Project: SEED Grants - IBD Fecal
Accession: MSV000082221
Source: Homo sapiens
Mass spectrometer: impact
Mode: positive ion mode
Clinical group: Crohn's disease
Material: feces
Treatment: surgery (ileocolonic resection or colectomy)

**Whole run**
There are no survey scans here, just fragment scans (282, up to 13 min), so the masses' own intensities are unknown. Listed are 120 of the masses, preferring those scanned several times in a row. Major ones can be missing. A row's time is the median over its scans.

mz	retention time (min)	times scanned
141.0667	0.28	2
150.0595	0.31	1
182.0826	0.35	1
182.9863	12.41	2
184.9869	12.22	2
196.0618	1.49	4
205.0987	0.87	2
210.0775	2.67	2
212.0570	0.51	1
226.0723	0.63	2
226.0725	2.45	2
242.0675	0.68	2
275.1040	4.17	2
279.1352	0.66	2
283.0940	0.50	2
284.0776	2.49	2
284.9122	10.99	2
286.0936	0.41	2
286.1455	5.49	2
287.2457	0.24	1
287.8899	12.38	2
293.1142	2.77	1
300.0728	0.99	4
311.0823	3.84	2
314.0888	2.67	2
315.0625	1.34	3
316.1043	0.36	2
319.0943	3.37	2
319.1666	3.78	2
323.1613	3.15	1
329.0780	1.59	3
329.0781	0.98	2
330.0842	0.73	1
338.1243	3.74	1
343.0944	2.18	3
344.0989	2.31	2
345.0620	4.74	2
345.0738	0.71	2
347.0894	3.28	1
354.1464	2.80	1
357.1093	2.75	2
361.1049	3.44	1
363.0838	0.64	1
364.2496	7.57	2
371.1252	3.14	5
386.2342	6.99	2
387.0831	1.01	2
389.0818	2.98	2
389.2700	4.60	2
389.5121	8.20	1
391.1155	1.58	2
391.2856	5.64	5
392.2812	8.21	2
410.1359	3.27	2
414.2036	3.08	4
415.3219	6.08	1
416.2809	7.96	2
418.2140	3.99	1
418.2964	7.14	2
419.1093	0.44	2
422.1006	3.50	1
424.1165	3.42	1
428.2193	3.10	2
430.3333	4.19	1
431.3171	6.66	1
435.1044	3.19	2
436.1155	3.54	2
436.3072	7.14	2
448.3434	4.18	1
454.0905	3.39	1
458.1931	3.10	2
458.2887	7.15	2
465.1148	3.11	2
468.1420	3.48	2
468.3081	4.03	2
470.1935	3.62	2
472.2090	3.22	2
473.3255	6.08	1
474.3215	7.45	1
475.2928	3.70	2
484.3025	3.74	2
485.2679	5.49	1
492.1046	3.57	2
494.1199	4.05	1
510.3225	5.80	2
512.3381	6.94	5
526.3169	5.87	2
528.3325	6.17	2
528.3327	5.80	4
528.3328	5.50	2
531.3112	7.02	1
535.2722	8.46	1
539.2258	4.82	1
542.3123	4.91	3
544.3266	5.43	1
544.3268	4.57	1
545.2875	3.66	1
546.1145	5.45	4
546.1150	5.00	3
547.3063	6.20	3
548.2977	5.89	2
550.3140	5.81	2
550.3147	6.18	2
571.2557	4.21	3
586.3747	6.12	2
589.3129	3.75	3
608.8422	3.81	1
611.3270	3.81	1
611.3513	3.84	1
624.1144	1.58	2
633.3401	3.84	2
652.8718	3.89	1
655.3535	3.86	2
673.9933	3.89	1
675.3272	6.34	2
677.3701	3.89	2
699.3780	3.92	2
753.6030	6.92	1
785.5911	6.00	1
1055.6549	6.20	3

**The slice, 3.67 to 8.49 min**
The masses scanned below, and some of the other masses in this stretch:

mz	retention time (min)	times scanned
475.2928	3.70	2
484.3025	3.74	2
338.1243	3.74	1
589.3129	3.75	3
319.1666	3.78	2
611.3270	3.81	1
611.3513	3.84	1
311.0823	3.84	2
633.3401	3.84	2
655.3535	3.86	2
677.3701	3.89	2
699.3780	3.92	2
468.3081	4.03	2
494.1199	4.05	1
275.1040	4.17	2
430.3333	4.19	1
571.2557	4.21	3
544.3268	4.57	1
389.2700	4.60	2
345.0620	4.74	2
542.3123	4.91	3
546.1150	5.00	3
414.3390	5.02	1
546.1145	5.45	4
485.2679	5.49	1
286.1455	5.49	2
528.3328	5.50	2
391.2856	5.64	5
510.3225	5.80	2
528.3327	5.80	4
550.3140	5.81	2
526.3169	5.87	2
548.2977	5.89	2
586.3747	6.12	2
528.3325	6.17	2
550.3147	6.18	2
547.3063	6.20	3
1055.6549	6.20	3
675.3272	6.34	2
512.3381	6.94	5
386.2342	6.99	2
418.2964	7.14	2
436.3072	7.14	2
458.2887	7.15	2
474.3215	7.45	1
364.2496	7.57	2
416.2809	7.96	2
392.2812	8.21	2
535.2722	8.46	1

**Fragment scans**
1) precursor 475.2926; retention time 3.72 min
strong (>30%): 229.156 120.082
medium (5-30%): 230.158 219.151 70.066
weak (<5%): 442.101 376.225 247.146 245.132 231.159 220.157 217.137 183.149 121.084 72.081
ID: Ion formula C25H39N4O5+; adduct and structure open. Estimated probability 1.00.
Assigned peaks: 70.066 = C4H8N+; 72.081 = C4H10N+; 120.082 = C8H10N+; 219.151 = C13H19N2O+; 229.156 = C11H21N2O3+

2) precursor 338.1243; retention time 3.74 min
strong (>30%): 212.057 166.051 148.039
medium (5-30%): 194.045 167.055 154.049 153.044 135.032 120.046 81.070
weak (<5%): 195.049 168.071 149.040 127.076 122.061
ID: Ranked ion formulas (unconfirmed): C16H20NO7+, score 0.85. Assuming C16H20NO7+: fragment formulas: 212.057 C9H10NO5+, 194.045 C9H8NO4+, 166.051 C8H8NO3+, 148.039 C8H6NO2+, 127.076 C7H11O2+, 120.046 C7H6NO+, 81.070 C6H9+.

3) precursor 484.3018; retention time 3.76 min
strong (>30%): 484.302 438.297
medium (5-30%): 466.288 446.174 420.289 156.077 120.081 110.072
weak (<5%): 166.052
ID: C24H42N3O7+; most likely C24H41N3O7 as [M+H]+. No structure assigned. Estimated probability 0.74. Class: Carboxylic acids and derivatives. A better scan would help confirm this.
Assigned peaks: 110.072 = C5H8N3+; 120.081 = C8H10N+; 156.077 = C6H10N3O2+; 166.052 = C8H8NO3+; 420.289 = C23H38N3O4+ (loss of CH2O2 + H2O); 438.297 = C23H40N3O5+ (loss of CH2O2); 484.302 = C24H42N3O7+ (precursor)

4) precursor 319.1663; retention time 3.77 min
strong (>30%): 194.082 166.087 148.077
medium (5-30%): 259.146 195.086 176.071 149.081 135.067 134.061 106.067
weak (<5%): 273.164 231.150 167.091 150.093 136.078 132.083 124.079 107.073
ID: C17H23N2O4+; most likely C17H22N2O4 as [M+H]+. No structure assigned. Estimated probability 0.88.
Assigned peaks: 106.067 = C7H8N+; 132.083 = C9H10N+; 134.061 = C8H8NO+; 135.067 = C5H11O4+; 148.077 = C9H10NO+; 166.087 = C9H12NO2+; 176.071 = C10H10NO2+; 194.082 = C10H12NO3+; 259.146 = C15H19N2O2+ (loss of C2H4O2)

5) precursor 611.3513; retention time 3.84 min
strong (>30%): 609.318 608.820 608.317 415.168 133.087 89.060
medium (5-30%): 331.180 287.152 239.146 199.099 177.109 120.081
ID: C33H47N4O7+; most likely C33H46N4O7 as [M+H]+. No structure assigned. A better scan would help confirm this. Estimated probability 0.79.
Assigned peaks: 120.081 = C8H10N+; 239.146 = C17H19O+; 415.168 = C20H23N4O6+

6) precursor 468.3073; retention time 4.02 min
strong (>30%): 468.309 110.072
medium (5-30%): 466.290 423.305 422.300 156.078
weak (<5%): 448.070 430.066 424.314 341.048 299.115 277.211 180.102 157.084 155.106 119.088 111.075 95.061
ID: C24H42N3O6+; most likely C24H41N3O6 as [M+H]+. No structure assigned. Estimated probability 0.93.
Assigned peaks: 95.061 = C5H7N2+; 110.072 = C5H8N3+; 119.088 = C9H11+; 156.078 = C6H10N3O2+; 180.102 = C10H14NO2+; 468.309 = C24H42N3O6+ (precursor)

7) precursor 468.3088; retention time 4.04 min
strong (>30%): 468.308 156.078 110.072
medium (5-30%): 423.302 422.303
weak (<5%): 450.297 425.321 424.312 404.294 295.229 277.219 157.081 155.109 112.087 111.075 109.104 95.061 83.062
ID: Level 3: related to *NC(Cc1cnc[nH]1)C(=O)O with * = one 13:1 alkyl chain, with +C5H8O4 (+132.0423 Da). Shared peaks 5, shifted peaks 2. So [M+H]+ of C24H41N3O6. The formula is firmer than the structure.
Assigned peaks: 83.062 = C4H7N2+; 95.061 = C5H7N2+; 110.072 = C5H8N3+; 112.087 = C5H10N3+; 156.078 = C6H10N3O2+; 422.303 = C23H40N3O4+ (loss of CH2O2); 468.308 = C24H42N3O6+ (precursor)

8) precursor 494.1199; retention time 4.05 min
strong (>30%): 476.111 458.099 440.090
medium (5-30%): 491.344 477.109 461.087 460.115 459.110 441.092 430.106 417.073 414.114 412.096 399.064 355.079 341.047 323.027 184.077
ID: Losses from the precursor: H2O to 476.111, 2 H2O to 458.099, 3 H2O to 440.090, CH2O2 + H2O to 430.106. Ranked ion formulas (unconfirmed): C22H21N3NaO9+, score 0.48; C24H20N3O9+, score 0.18; C22H19F3N3O7+, score 0.17.

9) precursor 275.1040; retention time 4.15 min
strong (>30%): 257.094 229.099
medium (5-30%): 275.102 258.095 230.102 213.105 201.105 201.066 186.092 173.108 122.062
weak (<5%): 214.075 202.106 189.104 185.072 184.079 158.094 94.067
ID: C14H15N2O4+; most likely C14H14N2O4 as [M+H]+. No structure assigned. Estimated probability 0.96. Class: Pyridines and derivatives.
Assigned peaks: 94.067 = C6H8N+; 122.062 = C7H8NO+; 173.108 = C11H13N2+; 186.092 = C12H12NO+ (loss of C2H3NO3); 201.066 = C11H9N2O2+ (loss of C3H6O2); 201.105 = C12H13N2O+ (loss of C2H2O3); 213.105 = C13H13N2O+ (loss of CH2O3); 229.099 = C13H13N2O2+ (loss of CH2O2); 257.094 = C14H13N2O3+ (loss of H2O); 275.102 = C14H15N2O4+ (precursor)

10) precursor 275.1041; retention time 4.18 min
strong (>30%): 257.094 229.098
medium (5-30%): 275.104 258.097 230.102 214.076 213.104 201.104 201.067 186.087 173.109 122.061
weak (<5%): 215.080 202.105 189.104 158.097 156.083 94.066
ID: C14H15N2O4+; most likely C14H14N2O4 as [M+H]+. No structure assigned. Estimated probability 0.96. Class: Pyridines and derivatives.
Assigned peaks: 122.061 = C7H8NO+; 173.109 = C11H13N2+; 189.104 = C11H13N2O+ (loss of C3H2O3); 201.067 = C11H9N2O2+ (loss of C3H6O2); 201.104 = C12H13N2O+ (loss of C2H2O3); 213.104 = C13H13N2O+ (loss of CH2O3); 229.098 = C13H13N2O2+ (loss of CH2O2); 257.094 = C14H13N2O3+ (loss of H2O); 275.104 = C14H15N2O4+ (precursor)

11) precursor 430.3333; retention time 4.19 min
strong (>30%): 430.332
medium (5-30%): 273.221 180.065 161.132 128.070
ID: Ion formula C27H44NO3+; adduct and structure open. Estimated probability 0.93.
Assigned peaks: 128.070 = C6H10NO2+; 161.132 = C12H17+; 180.065 = C9H10NO3+; 273.221 = C19H29O+; 430.332 = C27H44NO3+ (precursor)

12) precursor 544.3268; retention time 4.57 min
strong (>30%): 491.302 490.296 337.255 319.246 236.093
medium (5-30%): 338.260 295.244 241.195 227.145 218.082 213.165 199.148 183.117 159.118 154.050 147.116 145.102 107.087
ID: C31H46NO7+; most likely C31H45NO7 as [M+H]+. No structure assigned. Estimated probability 0.97. Class: Steroids and steroid derivatives.
Ranked candidates for C31H45NO7 [M+H]+: 19% CC(CCC(=O)Nc1ccc(O)c(C(=O)O)c1)C1CCC2C3C(O)CC4CC(O)CCC4(C)C3CC(O)C12C (in silico); 81% none of these
Assigned peaks: 107.087 = C8H11+; 145.102 = C11H13+; 154.050 = C7H8NO3+; 159.118 = C12H15+; 183.117 = C14H15+; 199.148 = C15H19+; 213.165 = C16H21+; 218.082 = C12H12NO3+; 227.145 = C16H19O+; 236.093 = C12H14NO4+; 241.195 = C18H25+; 295.244 = C22H31+; 319.246 = C24H31+; 337.255 = C24H33O+; 490.296 = C31H40NO4+ (loss of 3 H2O)

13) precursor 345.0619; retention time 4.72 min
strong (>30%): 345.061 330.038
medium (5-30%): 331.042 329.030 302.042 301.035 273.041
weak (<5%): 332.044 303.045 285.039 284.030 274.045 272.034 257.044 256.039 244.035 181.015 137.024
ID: C17H13O8+; most likely C17H12O8 as [M+H]+. No structure assigned. Estimated probability 0.98. Class: Flavonoids.
Ranked candidates for C17H12O8 [M+H]+: 48% 5,3',4'-Trihydroxy-3-methoxy-6,7-methylenedioxyflavone, COc1c(-c2ccc(O)c(O)c2)oc2cc3c(c(O)c2c1=O)OCO3; 6% Wharangin, COc1c(-c2ccc(O)c(O)c2)oc2c3c(cc(O)c2c1=O)OCO3; 46% none of these
Assigned peaks: 273.041 = C14H9O6+ (loss of C3H4O2); 301.035 = C15H9O7+ (loss of C2H4O); 329.030 = C16H9O8+ (loss of CH4); 345.061 = C17H13O8+ (precursor)

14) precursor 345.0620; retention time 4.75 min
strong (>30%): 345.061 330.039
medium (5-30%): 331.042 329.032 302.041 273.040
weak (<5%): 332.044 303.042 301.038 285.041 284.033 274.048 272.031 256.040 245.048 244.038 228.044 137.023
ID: C17H13O8+; most likely C17H12O8 as [M+H]+. No structure assigned. Estimated probability 0.98. Class: Flavonoids.
Ranked candidates for C17H12O8 [M+H]+: 48% 5,3',4'-Trihydroxy-3-methoxy-6,7-methylenedioxyflavone, COc1c(-c2ccc(O)c(O)c2)oc2cc3c(c(O)c2c1=O)OCO3; 6% Wharangin, COc1c(-c2ccc(O)c(O)c2)oc2c3c(cc(O)c2c1=O)OCO3; 46% none of these
Assigned peaks: 137.023 = C7H5O3+; 273.040 = C14H9O6+ (loss of C3H4O2); 329.032 = C16H9O8+ (loss of CH4); 345.061 = C17H13O8+ (precursor)

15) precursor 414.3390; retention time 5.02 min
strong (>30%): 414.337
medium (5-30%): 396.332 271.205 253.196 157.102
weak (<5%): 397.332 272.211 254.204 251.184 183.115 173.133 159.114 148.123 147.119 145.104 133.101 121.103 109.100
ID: Formula C27H43NO2, ion [M+H]+. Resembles Solasodine (CC12CCC(O)CC1=CCC1C2CCC2(C)C1CC1OC3(CCC(C)CN3)C(C)C12) but not peak for peak; possibly an isomer. Class: Lipids and lipid-like molecules / Steroids and steroid derivatives.
Assigned peaks: 147.119 = C11H15+; 157.102 = C12H13+; 173.133 = C13H17+; 253.196 = C19H25+; 271.205 = C19H27O+; 414.337 = C27H44NO2+ (precursor)

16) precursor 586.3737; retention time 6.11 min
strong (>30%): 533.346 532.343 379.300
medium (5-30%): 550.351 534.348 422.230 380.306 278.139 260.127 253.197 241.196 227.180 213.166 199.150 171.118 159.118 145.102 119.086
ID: Losses from the precursor: 3 H2O to 532.343. Ranked ion formulas (unconfirmed): C32H53NNaO7+, score 0.14; C34H52NO7+, score 0.11.

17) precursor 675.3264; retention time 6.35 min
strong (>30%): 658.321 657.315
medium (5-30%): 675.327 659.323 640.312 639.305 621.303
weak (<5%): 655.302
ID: Losses from the precursor: H2O to 657.315, 2 H2O to 639.305. Ranked ion formulas (unconfirmed): C40H48KN2O5+, score 0.11.

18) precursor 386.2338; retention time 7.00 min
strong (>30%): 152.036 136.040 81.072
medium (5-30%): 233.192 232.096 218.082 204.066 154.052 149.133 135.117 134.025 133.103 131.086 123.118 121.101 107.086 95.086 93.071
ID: C23H32NO4+; most likely C23H31NO4 as [M+H]+. No structure assigned. Estimated probability 0.83.
Assigned peaks: 81.072 = C6H9+; 93.071 = C7H9+; 95.086 = C7H11+; 107.086 = C8H11+; 121.101 = C9H13+; 123.118 = C9H15+; 131.086 = C10H11+; 133.103 = C10H13+; 134.025 = C7H4NO2+; 135.117 = C10H15+; 136.040 = C7H6NO2+; 149.133 = C11H17+; 152.036 = C7H6NO3+; 154.052 = C7H8NO3+; 204.066 = C11H10NO3+; 218.082 = C12H12NO3+; 232.096 = C13H14NO3+; 233.192 = C16H25O+

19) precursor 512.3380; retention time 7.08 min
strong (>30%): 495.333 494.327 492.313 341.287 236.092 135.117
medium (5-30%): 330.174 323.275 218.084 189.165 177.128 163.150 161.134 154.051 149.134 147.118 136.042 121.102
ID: C31H46NO5+; most likely C31H45NO5 as [M+H]+. No structure assigned. Estimated probability 0.91. Class: Steroids and steroid derivatives. A better scan would help confirm this.
Ranked candidates for C31H45NO5 [M+H]+: 18% CC(CCC(=O)Nc1ccc(O)c(C(=O)O)c1)C1CCC2C3CCC4CC(O)CCC4(C)C3CCC12C (in silico); 4% CC(CCC(=O)Nc1ccc(O)c(C(=O)O)c1)C1CCC2C3C(O)CC4CCCCC4(C)C3CCC12C; 78% none of these
Assigned peaks: 121.102 = C9H13+; 135.117 = C10H15+; 136.042 = C7H6NO2+; 147.118 = C11H15+; 149.134 = C11H17+; 154.051 = C7H8NO3+; 161.134 = C12H17+; 163.150 = C12H19+; 177.128 = C12H17O+; 189.165 = C14H21+; 218.084 = C12H12NO3+; 236.092 = C12H14NO4+; 323.275 = C24H35+; 330.174 = C19H24NO4+; 341.287 = C24H37O+; 494.327 = C31H44NO4+ (loss of H2O)

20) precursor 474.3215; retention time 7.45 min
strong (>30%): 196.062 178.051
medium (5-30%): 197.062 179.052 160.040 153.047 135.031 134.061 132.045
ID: Ranked ion formulas (unconfirmed): C28H44NO5+, score 0.50.

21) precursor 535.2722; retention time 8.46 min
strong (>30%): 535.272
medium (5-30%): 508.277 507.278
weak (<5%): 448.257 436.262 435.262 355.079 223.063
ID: Ion formula probably C30H40NaO7+. A better scan would help confirm this. Estimated probability 0.83.
Assigned peaks: 223.063 = C11H11O5+; 355.079 = C17H16NaO7+; 507.278 = C29H40NaO6+ (loss of CO); 535.272 = C30H40NaO7+ (precursor)

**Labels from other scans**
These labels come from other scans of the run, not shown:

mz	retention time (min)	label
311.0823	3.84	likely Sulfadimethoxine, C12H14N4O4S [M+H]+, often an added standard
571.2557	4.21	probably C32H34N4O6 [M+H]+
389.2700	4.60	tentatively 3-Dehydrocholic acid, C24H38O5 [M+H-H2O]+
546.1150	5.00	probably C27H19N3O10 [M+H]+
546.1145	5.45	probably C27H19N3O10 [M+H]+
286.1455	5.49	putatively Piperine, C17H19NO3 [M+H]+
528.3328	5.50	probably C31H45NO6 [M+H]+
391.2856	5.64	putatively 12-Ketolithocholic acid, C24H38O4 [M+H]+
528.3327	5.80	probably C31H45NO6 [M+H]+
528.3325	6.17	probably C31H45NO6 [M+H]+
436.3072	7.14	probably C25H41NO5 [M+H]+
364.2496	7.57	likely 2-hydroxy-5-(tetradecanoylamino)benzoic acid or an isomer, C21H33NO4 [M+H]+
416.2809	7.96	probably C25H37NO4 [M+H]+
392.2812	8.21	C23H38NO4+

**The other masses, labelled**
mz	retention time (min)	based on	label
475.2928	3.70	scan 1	C25H39N4O5+
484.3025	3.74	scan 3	probably C24H41N3O7 [M+H]+
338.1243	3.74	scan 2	unlabelled
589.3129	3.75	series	probably a PEG-type polymer or detergent, in a series with steps of C2H4O
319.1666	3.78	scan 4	probably C17H22N2O4 [M+H]+
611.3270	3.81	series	probably a PEG-type polymer or detergent, in a series with steps of C2H4O
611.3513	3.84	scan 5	probably C33H46N4O7 [M+H]+
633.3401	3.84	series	probably a PEG-type polymer or detergent, in a series with steps of C2H4O
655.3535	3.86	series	probably a PEG-type polymer or detergent, in a series with steps of C2H4O
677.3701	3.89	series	probably a PEG-type polymer or detergent, in a series with steps of C2H4O
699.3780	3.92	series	probably a PEG-type polymer or detergent, in a series with steps of C2H4O
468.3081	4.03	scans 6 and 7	probably C24H41N3O6 [M+H]+
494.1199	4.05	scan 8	unlabelled
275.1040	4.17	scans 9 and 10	probably C14H14N2O4 [M+H]+
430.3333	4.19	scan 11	C27H44NO3+
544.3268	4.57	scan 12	probably C31H45NO7 [M+H]+
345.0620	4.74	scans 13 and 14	probably C17H12O8 [M+H]+
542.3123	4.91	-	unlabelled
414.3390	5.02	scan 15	tentatively Solasodine or an isomer, C27H43NO2 [M+H]+
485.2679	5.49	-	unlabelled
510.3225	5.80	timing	probably [M+H-H2O]+ of the molecule that gives 528.3327 (C31H45NO6)
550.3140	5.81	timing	probably [M+Na]+ of the molecule that gives 528.3327 (C31H45NO6)
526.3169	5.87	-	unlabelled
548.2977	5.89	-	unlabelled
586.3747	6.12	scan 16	unlabelled
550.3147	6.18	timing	probably [M+Na]+ of the molecule that gives 528.3325 (C31H45NO6)
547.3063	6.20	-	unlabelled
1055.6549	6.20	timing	probably [2M+H]+ of the molecule that gives 528.3325 (C31H45NO6)
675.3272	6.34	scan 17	unlabelled
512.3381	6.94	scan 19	probably C31H45NO5 [M+H]+
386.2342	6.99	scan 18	probably C23H31NO4 [M+H]+
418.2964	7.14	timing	probably [M+H-H2O]+ of the molecule that gives 436.3072 (C25H41NO5)
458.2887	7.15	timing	probably [M+Na]+ of the molecule that gives 436.3072 (C25H41NO5)
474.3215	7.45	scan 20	unlabelled
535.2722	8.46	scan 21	tentatively C30H40NaO7+

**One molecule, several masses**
- At 5.80 min, 3 masses probably come from one molecule, C31H45NO6: 528.3327 [M+H]+, 550.3140 [M+Na]+ and 510.3225 [M+H-H2O]+.
- At 6.17 min, 3 masses probably come from one molecule, C31H45NO6: 528.3325 [M+H]+, 550.3147 [M+Na]+ and 1055.6549 [2M+H]+.
- At 7.14 min, 3 masses probably come from one molecule, C25H41NO5: 436.3072 [M+H]+, 458.2887 [M+Na]+ and 418.2964 [M+H-H2O]+.